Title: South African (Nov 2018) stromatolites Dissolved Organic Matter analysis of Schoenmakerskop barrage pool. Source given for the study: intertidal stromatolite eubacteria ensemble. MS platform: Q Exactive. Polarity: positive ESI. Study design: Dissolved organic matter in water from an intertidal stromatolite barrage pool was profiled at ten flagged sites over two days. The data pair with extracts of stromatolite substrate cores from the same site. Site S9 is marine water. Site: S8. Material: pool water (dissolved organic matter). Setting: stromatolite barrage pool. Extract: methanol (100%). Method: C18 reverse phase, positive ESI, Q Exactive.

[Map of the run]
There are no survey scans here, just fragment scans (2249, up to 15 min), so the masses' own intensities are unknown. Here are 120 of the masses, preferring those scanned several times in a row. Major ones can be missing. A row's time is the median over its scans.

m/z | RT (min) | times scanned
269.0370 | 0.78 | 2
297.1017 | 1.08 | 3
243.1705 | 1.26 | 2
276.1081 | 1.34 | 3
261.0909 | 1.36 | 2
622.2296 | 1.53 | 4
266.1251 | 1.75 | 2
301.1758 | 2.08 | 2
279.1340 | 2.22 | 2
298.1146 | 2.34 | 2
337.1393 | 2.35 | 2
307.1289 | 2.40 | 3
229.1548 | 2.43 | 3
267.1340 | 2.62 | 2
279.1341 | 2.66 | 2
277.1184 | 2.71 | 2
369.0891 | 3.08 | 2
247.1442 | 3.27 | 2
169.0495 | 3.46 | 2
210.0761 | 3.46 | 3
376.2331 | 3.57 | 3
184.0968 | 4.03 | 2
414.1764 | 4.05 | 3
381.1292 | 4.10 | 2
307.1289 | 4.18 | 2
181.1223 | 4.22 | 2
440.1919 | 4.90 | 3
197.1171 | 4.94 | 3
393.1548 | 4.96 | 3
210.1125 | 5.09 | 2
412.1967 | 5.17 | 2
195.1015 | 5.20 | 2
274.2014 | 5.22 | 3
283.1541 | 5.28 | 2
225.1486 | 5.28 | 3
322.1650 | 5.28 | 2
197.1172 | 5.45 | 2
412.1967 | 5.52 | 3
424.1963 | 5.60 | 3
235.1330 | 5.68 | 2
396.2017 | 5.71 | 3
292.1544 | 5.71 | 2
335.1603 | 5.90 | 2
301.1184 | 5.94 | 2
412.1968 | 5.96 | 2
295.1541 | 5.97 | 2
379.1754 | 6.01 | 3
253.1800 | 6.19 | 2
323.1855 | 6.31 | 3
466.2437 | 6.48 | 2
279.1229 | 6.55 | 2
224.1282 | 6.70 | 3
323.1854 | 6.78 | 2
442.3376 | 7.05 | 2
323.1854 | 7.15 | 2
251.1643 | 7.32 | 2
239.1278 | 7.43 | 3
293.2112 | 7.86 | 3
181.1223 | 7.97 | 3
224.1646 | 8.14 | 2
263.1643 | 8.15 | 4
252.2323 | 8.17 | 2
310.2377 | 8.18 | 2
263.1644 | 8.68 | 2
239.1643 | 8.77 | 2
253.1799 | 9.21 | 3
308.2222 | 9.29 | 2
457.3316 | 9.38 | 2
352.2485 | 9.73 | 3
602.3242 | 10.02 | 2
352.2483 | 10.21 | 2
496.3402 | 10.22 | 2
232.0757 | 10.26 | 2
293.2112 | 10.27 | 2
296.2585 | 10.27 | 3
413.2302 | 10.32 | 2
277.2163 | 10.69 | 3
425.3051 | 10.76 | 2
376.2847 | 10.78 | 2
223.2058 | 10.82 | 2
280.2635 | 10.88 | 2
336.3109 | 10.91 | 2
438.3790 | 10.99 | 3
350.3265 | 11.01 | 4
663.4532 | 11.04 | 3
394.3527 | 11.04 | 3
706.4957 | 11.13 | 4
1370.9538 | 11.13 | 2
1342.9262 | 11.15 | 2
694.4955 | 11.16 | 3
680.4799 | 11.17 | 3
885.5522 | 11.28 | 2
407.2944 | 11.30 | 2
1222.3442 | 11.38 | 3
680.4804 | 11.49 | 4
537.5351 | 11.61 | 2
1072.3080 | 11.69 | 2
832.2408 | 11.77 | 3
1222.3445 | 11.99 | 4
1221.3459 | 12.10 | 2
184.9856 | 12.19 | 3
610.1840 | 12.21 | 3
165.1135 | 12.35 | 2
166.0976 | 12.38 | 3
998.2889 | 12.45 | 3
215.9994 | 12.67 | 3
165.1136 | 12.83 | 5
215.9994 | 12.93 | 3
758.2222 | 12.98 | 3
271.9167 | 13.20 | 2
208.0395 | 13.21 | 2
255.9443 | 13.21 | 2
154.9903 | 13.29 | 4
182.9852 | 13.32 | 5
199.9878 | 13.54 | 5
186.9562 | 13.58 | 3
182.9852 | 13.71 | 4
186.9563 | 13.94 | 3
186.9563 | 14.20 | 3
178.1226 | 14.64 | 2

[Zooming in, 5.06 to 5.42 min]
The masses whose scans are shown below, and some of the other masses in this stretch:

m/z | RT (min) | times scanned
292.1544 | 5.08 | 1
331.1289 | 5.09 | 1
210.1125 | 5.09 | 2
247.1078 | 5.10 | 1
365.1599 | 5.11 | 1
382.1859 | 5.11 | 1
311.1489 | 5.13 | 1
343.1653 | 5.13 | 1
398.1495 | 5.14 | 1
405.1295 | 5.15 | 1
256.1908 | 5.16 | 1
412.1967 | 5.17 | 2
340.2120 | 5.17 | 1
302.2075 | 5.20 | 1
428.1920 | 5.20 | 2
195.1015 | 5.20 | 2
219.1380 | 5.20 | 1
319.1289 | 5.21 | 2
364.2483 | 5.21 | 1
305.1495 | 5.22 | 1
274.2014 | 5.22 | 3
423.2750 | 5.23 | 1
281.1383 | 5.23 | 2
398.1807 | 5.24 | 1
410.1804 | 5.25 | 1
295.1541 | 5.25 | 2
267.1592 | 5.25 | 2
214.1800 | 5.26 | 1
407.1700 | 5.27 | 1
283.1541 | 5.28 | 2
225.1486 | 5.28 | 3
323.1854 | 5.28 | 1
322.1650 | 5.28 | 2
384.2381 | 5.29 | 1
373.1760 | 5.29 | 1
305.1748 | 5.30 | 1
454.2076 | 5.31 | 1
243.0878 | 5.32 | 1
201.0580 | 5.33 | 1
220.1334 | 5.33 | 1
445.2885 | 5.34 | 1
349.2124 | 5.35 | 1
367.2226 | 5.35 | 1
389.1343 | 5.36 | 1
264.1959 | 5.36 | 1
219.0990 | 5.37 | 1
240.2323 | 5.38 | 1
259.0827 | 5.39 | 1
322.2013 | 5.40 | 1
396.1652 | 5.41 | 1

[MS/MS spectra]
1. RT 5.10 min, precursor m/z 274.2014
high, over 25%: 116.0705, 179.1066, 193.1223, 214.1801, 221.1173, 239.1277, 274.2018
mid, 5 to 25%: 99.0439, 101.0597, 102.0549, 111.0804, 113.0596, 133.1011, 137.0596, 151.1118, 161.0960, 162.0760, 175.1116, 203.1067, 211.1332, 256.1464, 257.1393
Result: Ion C14H28NO4+, likely [M+H]+ of C14H27NO4; structure open.
Peaks:
- 99.0439 C5H7O2+ (loss of C9H21NO2)
- 101.0597 C5H9O2+ (loss of C9H19NO2)
- 102.0549 C4H8NO2+ (loss of C10H20O2)
- 111.0804 C7H11O+ (loss of C7H17NO3)
- 113.0596 C6H9O2+ (loss of C8H19NO2)
- 116.0705 C5H10NO2+ (loss of C9H18O2)
- 137.0596 C8H9O2+
- 161.0960 C11H13O+
- 162.0760 C6H12NO4+ (loss of C8H16)
- 175.1116 C12H15O+
- 179.1066 C11H15O2+
- 193.1223 C12H17O2+
- 211.1332 C12H19O3+
- 214.1801 C12H24NO2+ (loss of C2H4O2)
- 274.2018 C14H28NO4+ precursor
Ranked candidates for C14H27NO4 [M+H]+:
- CCCCCC(CC)NC(C(=O)O)C(C)OC(C)=O 0.20
- 3-[2-carboxyethyl(octyl)amino]propanoic acid, CCCCCCCCN(CCC(=O)O)CCC(=O)O 0.08
- CCCCCC(CC)NC(CCCC(=O)O)C(=O)O 0.06
- 3-[2-carboxyethyl(2-ethylhexyl)amino]propanoic acid, CCCCC(CC)CN(CCC(=O)O)CCC(=O)O 0.04
- something else 0.62

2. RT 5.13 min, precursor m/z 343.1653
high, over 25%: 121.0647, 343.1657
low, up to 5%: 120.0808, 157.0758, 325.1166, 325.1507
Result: Ion C19H23N2O4+, likely [M+H]+ of C19H22N2O4; structure open.
Peaks:
- 120.0808 C8H10N+
- 121.0647 C8H9O+
- 343.1657 C19H23N2O4+ precursor

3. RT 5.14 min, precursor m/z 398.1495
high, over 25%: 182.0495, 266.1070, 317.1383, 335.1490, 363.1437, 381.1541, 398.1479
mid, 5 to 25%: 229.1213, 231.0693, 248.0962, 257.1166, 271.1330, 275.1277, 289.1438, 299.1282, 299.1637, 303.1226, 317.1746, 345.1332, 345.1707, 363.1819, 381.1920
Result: [M+H]+ of C16H23N5O5S; a weak lead is 2-Methylthioribosyl-trans-zeatin, CSc1nc(NCC=C(C)CO)c2ncn(C3OC(CO)C(O)C3O)c2n1 or something close to it.

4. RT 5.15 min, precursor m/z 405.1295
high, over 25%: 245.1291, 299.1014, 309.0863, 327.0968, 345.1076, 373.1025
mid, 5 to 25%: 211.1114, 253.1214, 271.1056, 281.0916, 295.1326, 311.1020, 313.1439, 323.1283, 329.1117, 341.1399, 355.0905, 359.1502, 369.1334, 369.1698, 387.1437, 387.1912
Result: Ion C19H21N2O8+, likely [M+H]+ of C19H20N2O8; structure open. A better scan would help confirm this.
Peaks:
- 211.1114 C15H15O+ (loss of C4H6N2O7)
- 245.1291 C14H17N2O2+ (loss of C5H4O6)
- 253.1214 C17H17O2+ (loss of C2H4N2O6)
- 281.0916 C16H13N2O3+ (loss of C3H8O5)
- 309.0863 C17H13N2O4+
- 311.1020 C17H15N2O4+ (loss of C2H6O4)
- 327.0968 C17H15N2O5+ (loss of C2H6O3)
- 345.1076 C17H17N2O6+ (loss of C2H4O2)
- 373.1025 C18H17N2O7+ (loss of CH4O)

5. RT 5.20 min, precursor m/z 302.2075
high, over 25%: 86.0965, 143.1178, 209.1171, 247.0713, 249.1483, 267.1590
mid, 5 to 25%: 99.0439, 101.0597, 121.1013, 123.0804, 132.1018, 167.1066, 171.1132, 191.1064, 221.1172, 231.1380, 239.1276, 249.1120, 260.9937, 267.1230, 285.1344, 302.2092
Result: Ion C14H28N3O4+, likely [M+H]+ of C14H27N3O4; structure open.

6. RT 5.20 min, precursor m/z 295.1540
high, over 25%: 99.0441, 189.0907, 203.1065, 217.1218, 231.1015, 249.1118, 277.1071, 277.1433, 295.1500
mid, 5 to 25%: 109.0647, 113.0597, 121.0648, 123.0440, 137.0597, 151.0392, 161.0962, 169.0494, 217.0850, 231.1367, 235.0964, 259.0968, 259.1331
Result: Neutral losses: H2O to 277.1433, 2 H2O to 259.1331, C2H6O to 249.1118, CH2O2 + H2O to 231.1367. Low-mass fragments fit 169.0494 C8H9O4+, 137.0597 C8H9O2+, 123.0440 C7H7O2+, 121.0648 C8H9O+, 113.0597 C6H9O2+, 109.0647 C7H9O+, 99.0441 C5H7O2+.

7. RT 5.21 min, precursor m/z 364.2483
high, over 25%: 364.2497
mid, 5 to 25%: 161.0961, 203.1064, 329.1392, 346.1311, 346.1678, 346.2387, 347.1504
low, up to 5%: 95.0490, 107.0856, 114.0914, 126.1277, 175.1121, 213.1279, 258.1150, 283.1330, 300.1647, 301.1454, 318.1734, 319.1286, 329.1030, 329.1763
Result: Ion C21H34NO4+, likely [M+H]+ of C21H33NO4; structure open.

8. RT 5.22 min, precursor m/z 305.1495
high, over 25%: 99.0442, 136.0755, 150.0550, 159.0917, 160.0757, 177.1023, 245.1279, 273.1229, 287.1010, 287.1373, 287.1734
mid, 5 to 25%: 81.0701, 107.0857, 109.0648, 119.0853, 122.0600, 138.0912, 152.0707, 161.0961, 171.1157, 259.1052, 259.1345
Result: Ion C16H21N2O4+, likely [M+H]+ of C16H20N2O4; structure open. A better scan would help confirm this.
Peaks:
- 81.0701 C6H9+
- 99.0442 C5H7O2+
- 107.0857 C8H11+ (loss of C8H10N2O4)
- 109.0648 C7H9O+ (loss of C9H12N2O3)
- 119.0853 C9H11+ (loss of C7H10N2O4)
- 122.0600 C7H8NO+ (loss of C9H13NO3)
- 136.0755 C8H10NO+ (loss of C8H11NO3)
- 138.0912 C8H12NO+ (loss of C8H9NO3)
- 150.0550 C8H8NO2+ (loss of C8H13NO2)
- 152.0707 C8H10NO2+ (loss of C8H11NO2)
- 159.0917 C10H11N2+ (loss of C6H10O4)
- 160.0757 C10H10NO+ (loss of C6H11NO3)
- 161.0961 C11H13O+ (loss of C5H8N2O3)
- 177.1023 C10H13N2O+ (loss of C6H8O3)
- 245.1279 C14H17N2O2+ (loss of C2H4O2)
- 273.1229 C15H17N2O3+ (loss of CH4O)

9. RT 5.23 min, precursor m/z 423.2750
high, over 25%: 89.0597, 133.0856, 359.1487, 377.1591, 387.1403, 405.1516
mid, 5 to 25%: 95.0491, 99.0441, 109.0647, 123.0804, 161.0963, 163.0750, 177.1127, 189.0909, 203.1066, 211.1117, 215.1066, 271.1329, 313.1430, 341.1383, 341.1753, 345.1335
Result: Low-mass fragments fit 109.0647 C7H9O+, 99.0441 C5H7O2+, 95.0491 C6H7O+, 89.0597 C4H9O2+. Commonly read as 89.0597 (polyethylene glycol unit), though other structures fit.

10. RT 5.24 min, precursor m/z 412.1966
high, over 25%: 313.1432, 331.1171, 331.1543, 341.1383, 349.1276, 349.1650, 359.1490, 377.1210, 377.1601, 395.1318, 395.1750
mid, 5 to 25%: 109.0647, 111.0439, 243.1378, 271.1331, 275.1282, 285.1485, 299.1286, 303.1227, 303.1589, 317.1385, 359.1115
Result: Ion C20H30NO8+, likely [M+NH4]+ of C20H26O8; structure open.
Peaks:
- 109.0647 C7H9O+
- 111.0439 C6H7O2+
- 243.1378 C16H19O2+ (loss of C4H11NO6)
- 271.1331 C17H19O3+
- 275.1282 C16H19O4+ (loss of C4H11NO4)
- 285.1485 C18H21O3+
- 299.1286 C18H19O4+
- 303.1227 C17H19O5+
- 303.1589 C18H23O4+ (loss of C2H7NO4)
- 313.1432 C19H21O4+
- 317.1385 C18H21O5+
- 331.1171 C18H19O6+
- 331.1543 C19H23O5+
- 341.1383 C20H21O5+
- 349.1276 C18H21O7+
- 349.1650 C19H25O6+ (loss of CH5NO2)
- 359.1490 C20H23O6+ (loss of 2 H2O + NH3)
- 377.1601 C20H25O7+ (loss of H2O + NH3)

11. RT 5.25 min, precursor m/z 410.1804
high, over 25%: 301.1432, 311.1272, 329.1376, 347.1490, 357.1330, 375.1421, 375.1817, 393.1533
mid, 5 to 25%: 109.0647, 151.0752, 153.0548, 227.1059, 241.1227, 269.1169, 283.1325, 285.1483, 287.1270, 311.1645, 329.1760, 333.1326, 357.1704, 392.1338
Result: Ion C20H28NO8+, likely [M+NH4]+ of C20H24O8; structure open.
Peaks:
- 109.0647 C7H9O+
- 151.0752 C9H11O2+
- 153.0548 C8H9O3+
- 227.1059 C15H15O2+ (loss of C5H13NO6)
- 241.1227 C16H17O2+ (loss of C4H11NO6)
- 269.1169 C17H17O3+
- 283.1325 C18H19O3+
- 285.1483 C18H21O3+ (loss of C2H7NO5)
- 287.1270 C17H19O4+ (loss of C3H9NO4)
- 301.1432 C18H21O4+ (loss of C2H7NO4)
- 311.1272 C19H19O4+
- 329.1376 C19H21O5+
- 333.1326 C18H21O6+ (loss of C2H7NO2)
- 347.1490 C19H23O6+ (loss of CH5NO2)
- 357.1330 C20H21O6+ (loss of 2 H2O + NH3)
- 393.1533 C20H25O8+ (loss of NH3)

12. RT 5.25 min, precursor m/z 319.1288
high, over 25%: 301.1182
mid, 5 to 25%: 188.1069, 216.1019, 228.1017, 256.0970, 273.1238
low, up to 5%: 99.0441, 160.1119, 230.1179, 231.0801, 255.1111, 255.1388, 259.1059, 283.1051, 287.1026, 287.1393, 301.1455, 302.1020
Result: The ion is C16H19N2O5+.
Peaks:
- 99.0441 C5H7O2+
- 188.1069 C12H14NO+ (loss of C4H5NO4)
- 216.1019 C13H14NO2+ (loss of C3H5NO3)
- 228.1017 C14H14NO2+ (loss of C2H5NO3)
- 256.0970 C15H14NO3+ (loss of CH5NO2)
- 273.1238 C15H17N2O3+ (loss of CH2O2)
- 301.1182 C16H17N2O4+ (loss of H2O)

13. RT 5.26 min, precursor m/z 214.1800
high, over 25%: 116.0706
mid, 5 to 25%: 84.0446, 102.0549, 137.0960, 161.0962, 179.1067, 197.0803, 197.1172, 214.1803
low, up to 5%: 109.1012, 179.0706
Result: Tentatively 1-heptan-2-ylpyrrolidine-2-carboxylic acid, CCCCCC(C)N1CCCC1C(=O)O (C12H23NO2, [M+H]+).
Peaks:
- 84.0446 C4H6NO+ (loss of C8H18O)
- 102.0549 C4H8NO2+ (loss of C8H16)
- 116.0706 C5H10NO2+ (loss of C7H14)
- 137.0960 C9H13O+
- 214.1803 C12H24NO2+ precursor
Ranked candidates for C12H23NO2 [M+H]+:
- 1-heptan-2-ylpyrrolidine-2-carboxylic acid, CCCCCC(C)N1CCCC1C(=O)O 0.54
- something else 0.46

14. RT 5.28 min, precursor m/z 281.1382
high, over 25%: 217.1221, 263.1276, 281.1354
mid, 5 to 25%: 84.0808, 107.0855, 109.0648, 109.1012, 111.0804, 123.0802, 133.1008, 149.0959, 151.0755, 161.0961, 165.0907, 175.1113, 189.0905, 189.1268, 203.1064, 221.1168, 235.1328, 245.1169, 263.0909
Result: Neutral losses: H2O to 263.1276, 2 H2O to 245.1169, C2H4O2 to 221.1168, CH2O2 + H2O to 217.1221. Low-mass fragments fit 151.0755 C9H11O2+, 149.0959 C10H13O+, 111.0804 C7H11O+, 109.1012 C8H13+, 109.0648 C7H9O+, 107.0855 C8H11+, 84.0808 C5H10N+. Commonly read as 84.0808 (lysine or pipecolate immonium), though other structures fit.

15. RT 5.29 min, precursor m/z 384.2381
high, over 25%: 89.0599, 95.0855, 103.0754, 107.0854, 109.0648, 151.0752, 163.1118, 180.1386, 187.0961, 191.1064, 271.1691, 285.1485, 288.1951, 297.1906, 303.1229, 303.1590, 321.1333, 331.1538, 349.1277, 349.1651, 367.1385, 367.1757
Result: Best ion formula, uncertain: C20H34NO6+.
Peaks:
- 89.0599 C4H9O2+
- 95.0855 C7H11+
- 103.0754 C5H11O2+
- 107.0854 C8H11+
- 109.0648 C7H9O+
- 151.0752 C9H11O2+
- 163.1118 C11H15O+
- 180.1386 C11H18NO+
- 187.0961 C9H15O4+ (loss of C11H19NO2)
- 191.1064 C12H15O2+ (loss of C8H19NO4)
- 271.1691 C18H23O2+
- 285.1485 C18H21O3+
- 288.1951 C18H26NO2+
- 303.1590 C18H23O4+

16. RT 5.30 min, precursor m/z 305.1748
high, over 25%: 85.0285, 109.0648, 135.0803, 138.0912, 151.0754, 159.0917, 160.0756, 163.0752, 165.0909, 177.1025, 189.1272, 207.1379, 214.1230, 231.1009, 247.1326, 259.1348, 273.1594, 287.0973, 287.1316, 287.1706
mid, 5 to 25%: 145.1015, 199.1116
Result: Low-mass fragments fit 159.0917 C10H11N2+, 151.0754 C9H11O2+, 145.1015 C11H13+, 138.0912 C8H12NO+, 109.0648 C7H9O+, 85.0285 C4H5O2+. Commonly read as 159.0917 (tryptophan immonium), though other structures fit.

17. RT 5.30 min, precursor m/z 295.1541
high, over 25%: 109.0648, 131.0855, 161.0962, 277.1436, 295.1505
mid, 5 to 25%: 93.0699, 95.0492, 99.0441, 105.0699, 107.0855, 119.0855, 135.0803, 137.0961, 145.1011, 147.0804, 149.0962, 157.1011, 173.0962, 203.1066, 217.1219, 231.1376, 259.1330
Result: Level 3: related to the [M+H-H2O]+ ion of Dihydroartemisinin, CC1CCC2C(C)C(O)OC3OC4(C)CCC1C32OO4, with +CO (+27.9949 Da). (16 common, 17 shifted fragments) That gives C16H23O5+. The formula is firmer than the structure.
Peaks:
- 93.0699 C7H9+
- 95.0492 C6H7O+
- 99.0441 C5H7O2+ (loss of C11H16O3)
- 105.0699 C8H9+ (loss of C8H14O5)
- 107.0855 C8H11+ (loss of C8H12O5)
- 109.0648 C7H9O+ (loss of C9H14O4)
- 119.0855 C9H11+ (loss of C7H12O5)
- 131.0855 C10H11+ (loss of C6H12O5)
- 145.1011 C11H13+ (loss of C5H10O5)
- 147.0804 C10H11O+ (loss of C6H12O4)
- 149.0962 C10H13O+ (loss of C6H10O4)
- 157.1011 C12H13+ (loss of C4H10O5)
- 161.0962 C11H13O+ (loss of C5H10O4)
- 173.0962 C12H13O+ (loss of C4H10O4)
- 217.1219 C14H17O2+ (loss of C2H6O3)
- 231.1376 C15H19O2+ (loss of CH2O2 + H2O)
- 259.1330 C16H19O3+ (loss of 2 H2O)
- 277.1436 C16H21O4+ (loss of H2O)
- 295.1505 C16H23O5+ precursor

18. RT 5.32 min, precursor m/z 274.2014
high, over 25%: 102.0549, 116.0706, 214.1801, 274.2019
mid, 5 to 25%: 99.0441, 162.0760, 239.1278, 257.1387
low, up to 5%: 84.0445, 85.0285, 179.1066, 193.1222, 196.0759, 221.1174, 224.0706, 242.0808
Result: Ion C14H28NO4+, likely [M+H]+ of C14H27NO4; structure open.
Peaks:
- 84.0445 C4H6NO+ (loss of C10H22O3)
- 99.0441 C5H7O2+ (loss of C9H21NO2)
- 102.0549 C4H8NO2+ (loss of C10H20O2)
- 116.0706 C5H10NO2+ (loss of C9H18O2)
- 162.0760 C6H12NO4+ (loss of C8H16)
- 179.1066 C11H15O2+
- 214.1801 C12H24NO2+ (loss of C2H4O2)
- 274.2019 C14H28NO4+ precursor
Ranked candidates for C14H27NO4 [M+H]+:
- CCCCCC(CC)NC(C(=O)O)C(C)OC(C)=O 0.21
- 3-[2-carboxyethyl(octyl)amino]propanoic acid, CCCCCCCCN(CCC(=O)O)CCC(=O)O 0.08
- CCCCCC(CC)NC(CCCC(=O)O)C(=O)O 0.06
- 3-[2-carboxyethyl(2-ethylhexyl)amino]propanoic acid, CCCCC(CC)CN(CCC(=O)O)CCC(=O)O 0.04
- something else 0.61

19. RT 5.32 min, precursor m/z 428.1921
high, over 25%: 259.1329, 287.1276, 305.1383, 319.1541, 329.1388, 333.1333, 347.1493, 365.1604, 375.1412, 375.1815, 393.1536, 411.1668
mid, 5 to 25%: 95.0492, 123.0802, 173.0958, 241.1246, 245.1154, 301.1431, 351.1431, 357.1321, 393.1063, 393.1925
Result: Ion C20H30NO9+, likely [M+NH4]+ of C20H26O9; structure open.
Peaks:
- 95.0492 C6H7O+
- 173.0958 C12H13O+
- 259.1329 C16H19O3+ (loss of C4H11NO6)
- 287.1276 C17H19O4+
- 301.1431 C18H21O4+
- 305.1383 C17H21O5+ (loss of C3H9NO4)
- 319.1541 C18H23O5+ (loss of C2H7NO4)
- 329.1388 C19H21O5+
- 333.1333 C18H21O6+
- 347.1493 C19H23O6+
- 351.1431 C18H23O7+ (loss of C2H7NO2)
- 357.1321 C20H21O6+
- 365.1604 C19H25O7+ (loss of CH5NO2)
- 393.1536 C20H25O8+ (loss of H2O + NH3)

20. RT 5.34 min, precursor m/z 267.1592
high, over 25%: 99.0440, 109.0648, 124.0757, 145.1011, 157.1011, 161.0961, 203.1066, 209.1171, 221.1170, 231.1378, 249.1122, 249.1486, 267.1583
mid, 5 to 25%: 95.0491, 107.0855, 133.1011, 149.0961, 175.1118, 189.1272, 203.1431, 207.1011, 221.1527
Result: The ion is C15H23O4+.
Peaks:
- 95.0491 C6H7O+ (loss of C9H16O3)
- 99.0440 C5H7O2+ (loss of C10H16O2)
- 107.0855 C8H11+ (loss of C7H12O4)
- 109.0648 C7H9O+ (loss of C8H14O3)
- 145.1011 C11H13+ (loss of C4H10O4)
- 149.0961 C10H13O+ (loss of C5H10O3)
- 157.1011 C12H13+
- 161.0961 C11H13O+ (loss of C4H10O3)
- 175.1118 C12H15O+ (loss of C3H8O3)
- 189.1272 C13H17O+ (loss of C2H6O3)
- 203.1066 C13H15O2+
- 203.1431 C14H19O+ (loss of CH2O2 + H2O)
- 207.1011 C12H15O3+ (loss of C3H8O)
- 209.1171 C12H17O3+ (loss of C3H6O)
- 221.1170 C13H17O3+ (loss of C2H6O)
- 221.1527 C14H21O2+ (loss of CH2O2)
- 231.1378 C15H19O2+ (loss of 2 H2O)
- 249.1486 C15H21O3+ (loss of H2O)
- 267.1583 C15H23O4+ precursor
Ranked candidates:
- Dihydroartemisinin, CC1CCC2C(C)C(O)OC3OC4(C)CCC1C32OO4 as [M+H-H2O]+ 0.12
- CC1=COC2OC3(C)CCC4C(C)CCC1C24OO3 as [M+H]+ 0.05
- C=C1CCC2C(C)C(=O)OC2C(O)C2(C)CCC1O2 as [M+H]+ 0.05
- caruifolin A, CC1=CC2OC(=O)C(C)C2CCC2(C)OC1CC2O as [M+H]+ 0.03
- CC1C(=O)OC2CC(C)(O)C3CC4OC4(C)C3CC21 as [M+H]+ 0.03
- something else 0.72

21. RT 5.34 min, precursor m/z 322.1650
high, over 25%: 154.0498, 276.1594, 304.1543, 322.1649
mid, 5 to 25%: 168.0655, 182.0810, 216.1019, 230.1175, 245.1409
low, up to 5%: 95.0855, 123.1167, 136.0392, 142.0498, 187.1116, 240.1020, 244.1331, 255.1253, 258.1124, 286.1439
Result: Ion C17H24NO5+, likely [M+H]+ of C17H23NO5; structure open.
Peaks:
- 95.0855 C7H11+
- 123.1167 C9H15+ (loss of C8H9NO5)
- 142.0498 C6H8NO3+ (loss of C11H16O2)
- 154.0498 C7H8NO3+ (loss of C10H16O2)
- 168.0655 C8H10NO3+ (loss of C9H14O2)
- 182.0810 C9H12NO3+ (loss of C8H12O2)
- 216.1019 C13H14NO2+ (loss of C4H10O3)
- 230.1175 C14H16NO2+ (loss of C3H8O3)
- 245.1409 C15H19NO2+•
- 276.1594 C16H22NO3+ (loss of CH2O2)
- 304.1543 C17H22NO4+ (loss of H2O)
- 322.1649 C17H24NO5+ precursor

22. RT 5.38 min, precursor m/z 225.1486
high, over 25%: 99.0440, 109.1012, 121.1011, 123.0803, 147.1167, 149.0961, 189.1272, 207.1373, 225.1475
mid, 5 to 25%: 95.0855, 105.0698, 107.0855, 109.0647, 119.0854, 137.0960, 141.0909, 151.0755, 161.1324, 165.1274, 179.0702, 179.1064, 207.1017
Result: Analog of 7-methylidene-10-oxo-4-propan-2-ylundec-5-enoic acid (C=C(C=CC(CCC(=O)O)C(C)C)CCC(C)=O); mass difference -28.0313, -C2H4. (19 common, 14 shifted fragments) Ion C13H21O3+, neutral C13H20O3. Treat the relationship as a lead only.
Peaks:
- 95.0855 C7H11+ (loss of C6H10O3)
- 99.0440 C5H7O2+ (loss of C8H14O)
- 105.0698 C8H9+ (loss of C5H12O3)
- 107.0855 C8H11+ (loss of C5H10O3)
- 109.0647 C7H9O+ (loss of C6H12O2)
- 109.1012 C8H13+ (loss of C5H8O3)
- 119.0854 C9H11+ (loss of C4H10O3)
- 137.0960 C9H13O+ (loss of C4H8O2)
- 141.0909 C8H13O2+ (loss of C5H8O)
- 147.1167 C11H15+ (loss of C2H6O3)
- 149.0961 C10H13O+ (loss of C3H8O2)
- 151.0755 C9H11O2+ (loss of C4H10O)
- 161.1324 C12H17+ (loss of CH2O2 + H2O)
- 165.1274 C11H17O+ (loss of C2H4O2)
- 179.1064 C11H15O2+ (loss of C2H6O)
- 189.1272 C13H17O+ (loss of 2 H2O)
- 207.1373 C13H19O2+ (loss of H2O)
- 225.1475 C13H21O3+ precursor

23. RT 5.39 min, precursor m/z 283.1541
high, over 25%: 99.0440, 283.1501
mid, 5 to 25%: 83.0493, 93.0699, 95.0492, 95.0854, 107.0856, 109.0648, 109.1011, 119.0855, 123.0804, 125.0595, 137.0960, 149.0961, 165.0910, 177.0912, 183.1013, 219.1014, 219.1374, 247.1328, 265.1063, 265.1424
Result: The ion is C15H23O5+.
Peaks:
- 83.0493 C5H7O+
- 93.0699 C7H9+ (loss of C8H14O5)
- 95.0492 C6H7O+ (loss of C9H16O4)
- 95.0854 C7H11+ (loss of C8H12O5)
- 99.0440 C5H7O2+ (loss of C10H16O3)
- 107.0856 C8H11+ (loss of C7H12O5)
- 109.0648 C7H9O+ (loss of C8H14O4)
- 109.1011 C8H13+ (loss of C7H10O5)
- 119.0855 C9H11+ (loss of C6H12O5)
- 125.0595 C7H9O2+ (loss of C8H14O3)
- 137.0960 C9H13O+ (loss of C6H10O4)
- 149.0961 C10H13O+ (loss of C5H10O4)
- 165.0910 C10H13O2+ (loss of C5H10O3)
- 177.0912 C11H13O2+ (loss of C4H10O3)
- 183.1013 C10H15O3+ (loss of C5H8O2)
- 219.1014 C13H15O3+
- 219.1374 C14H19O2+ (loss of CH2O2 + H2O)
- 247.1328 C15H19O3+ (loss of 2 H2O)
- 265.1424 C15H21O4+ (loss of H2O)

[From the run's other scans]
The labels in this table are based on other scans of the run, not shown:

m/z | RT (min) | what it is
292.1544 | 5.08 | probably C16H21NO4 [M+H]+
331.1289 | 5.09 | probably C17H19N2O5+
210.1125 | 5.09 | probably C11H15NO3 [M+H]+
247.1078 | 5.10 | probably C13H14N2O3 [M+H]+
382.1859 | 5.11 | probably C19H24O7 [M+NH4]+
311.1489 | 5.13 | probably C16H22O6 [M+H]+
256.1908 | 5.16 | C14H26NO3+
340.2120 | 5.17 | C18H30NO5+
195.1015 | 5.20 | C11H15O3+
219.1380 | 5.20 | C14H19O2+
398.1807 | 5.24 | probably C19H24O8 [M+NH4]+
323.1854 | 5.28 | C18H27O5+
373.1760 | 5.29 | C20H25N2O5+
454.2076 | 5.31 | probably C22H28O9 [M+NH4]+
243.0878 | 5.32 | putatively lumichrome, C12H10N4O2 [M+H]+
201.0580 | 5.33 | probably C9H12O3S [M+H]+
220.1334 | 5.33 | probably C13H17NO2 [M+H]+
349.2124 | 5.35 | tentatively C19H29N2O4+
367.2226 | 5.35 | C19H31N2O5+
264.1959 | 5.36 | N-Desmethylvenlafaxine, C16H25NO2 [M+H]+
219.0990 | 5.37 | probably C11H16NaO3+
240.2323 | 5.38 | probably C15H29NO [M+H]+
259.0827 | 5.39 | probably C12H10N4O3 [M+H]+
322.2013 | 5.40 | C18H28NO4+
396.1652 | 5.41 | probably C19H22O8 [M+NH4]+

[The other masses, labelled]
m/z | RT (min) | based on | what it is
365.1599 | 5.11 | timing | probably [M+H]+ of the molecule that gives 382.1859 (C19H24O7)
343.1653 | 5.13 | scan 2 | probably C19H22N2O4 [M+H]+
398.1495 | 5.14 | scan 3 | tentatively 2-Methylthioribosyl-trans-zeatin or an isomer, C16H23N5O5S [M+H]+
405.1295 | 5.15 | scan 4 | probably C19H20N2O8 [M+H]+
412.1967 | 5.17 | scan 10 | probably C20H26O8 [M+NH4]+
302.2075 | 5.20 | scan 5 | probably C14H27N3O4 [M+H]+
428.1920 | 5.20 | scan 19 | probably C20H26O9 [M+NH4]+
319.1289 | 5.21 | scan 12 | C16H19N2O5+
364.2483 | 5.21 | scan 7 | probably C21H33NO4 [M+H]+
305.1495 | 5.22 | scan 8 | probably C16H20N2O4 [M+H]+
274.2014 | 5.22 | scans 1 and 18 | probably C14H27NO4 [M+H]+
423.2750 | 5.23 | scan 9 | no label
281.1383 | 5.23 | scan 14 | no label
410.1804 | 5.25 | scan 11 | probably C20H24O8 [M+NH4]+
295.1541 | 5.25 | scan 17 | C16H23O5+
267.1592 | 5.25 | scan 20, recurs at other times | C15H23O4+ (perhaps background, or a peak's tail)
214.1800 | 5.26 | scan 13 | tentatively 1-heptan-2-ylpyrrolidine-2-carboxylic acid, C12H23NO2 [M+H]+
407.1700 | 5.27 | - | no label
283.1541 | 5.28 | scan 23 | C15H23O5+
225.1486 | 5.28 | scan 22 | C13H21O3+
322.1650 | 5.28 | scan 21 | probably C17H23NO5 [M+H]+
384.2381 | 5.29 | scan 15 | tentatively C20H34NO6+
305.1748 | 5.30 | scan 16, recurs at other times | no label (perhaps background, or a peak's tail)
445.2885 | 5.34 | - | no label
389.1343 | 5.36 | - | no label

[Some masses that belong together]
- At 5.11 min, 2 masses probably come from one molecule, C19H24O7: 382.1859 [M+NH4]+ and 365.1599 [M+H]+.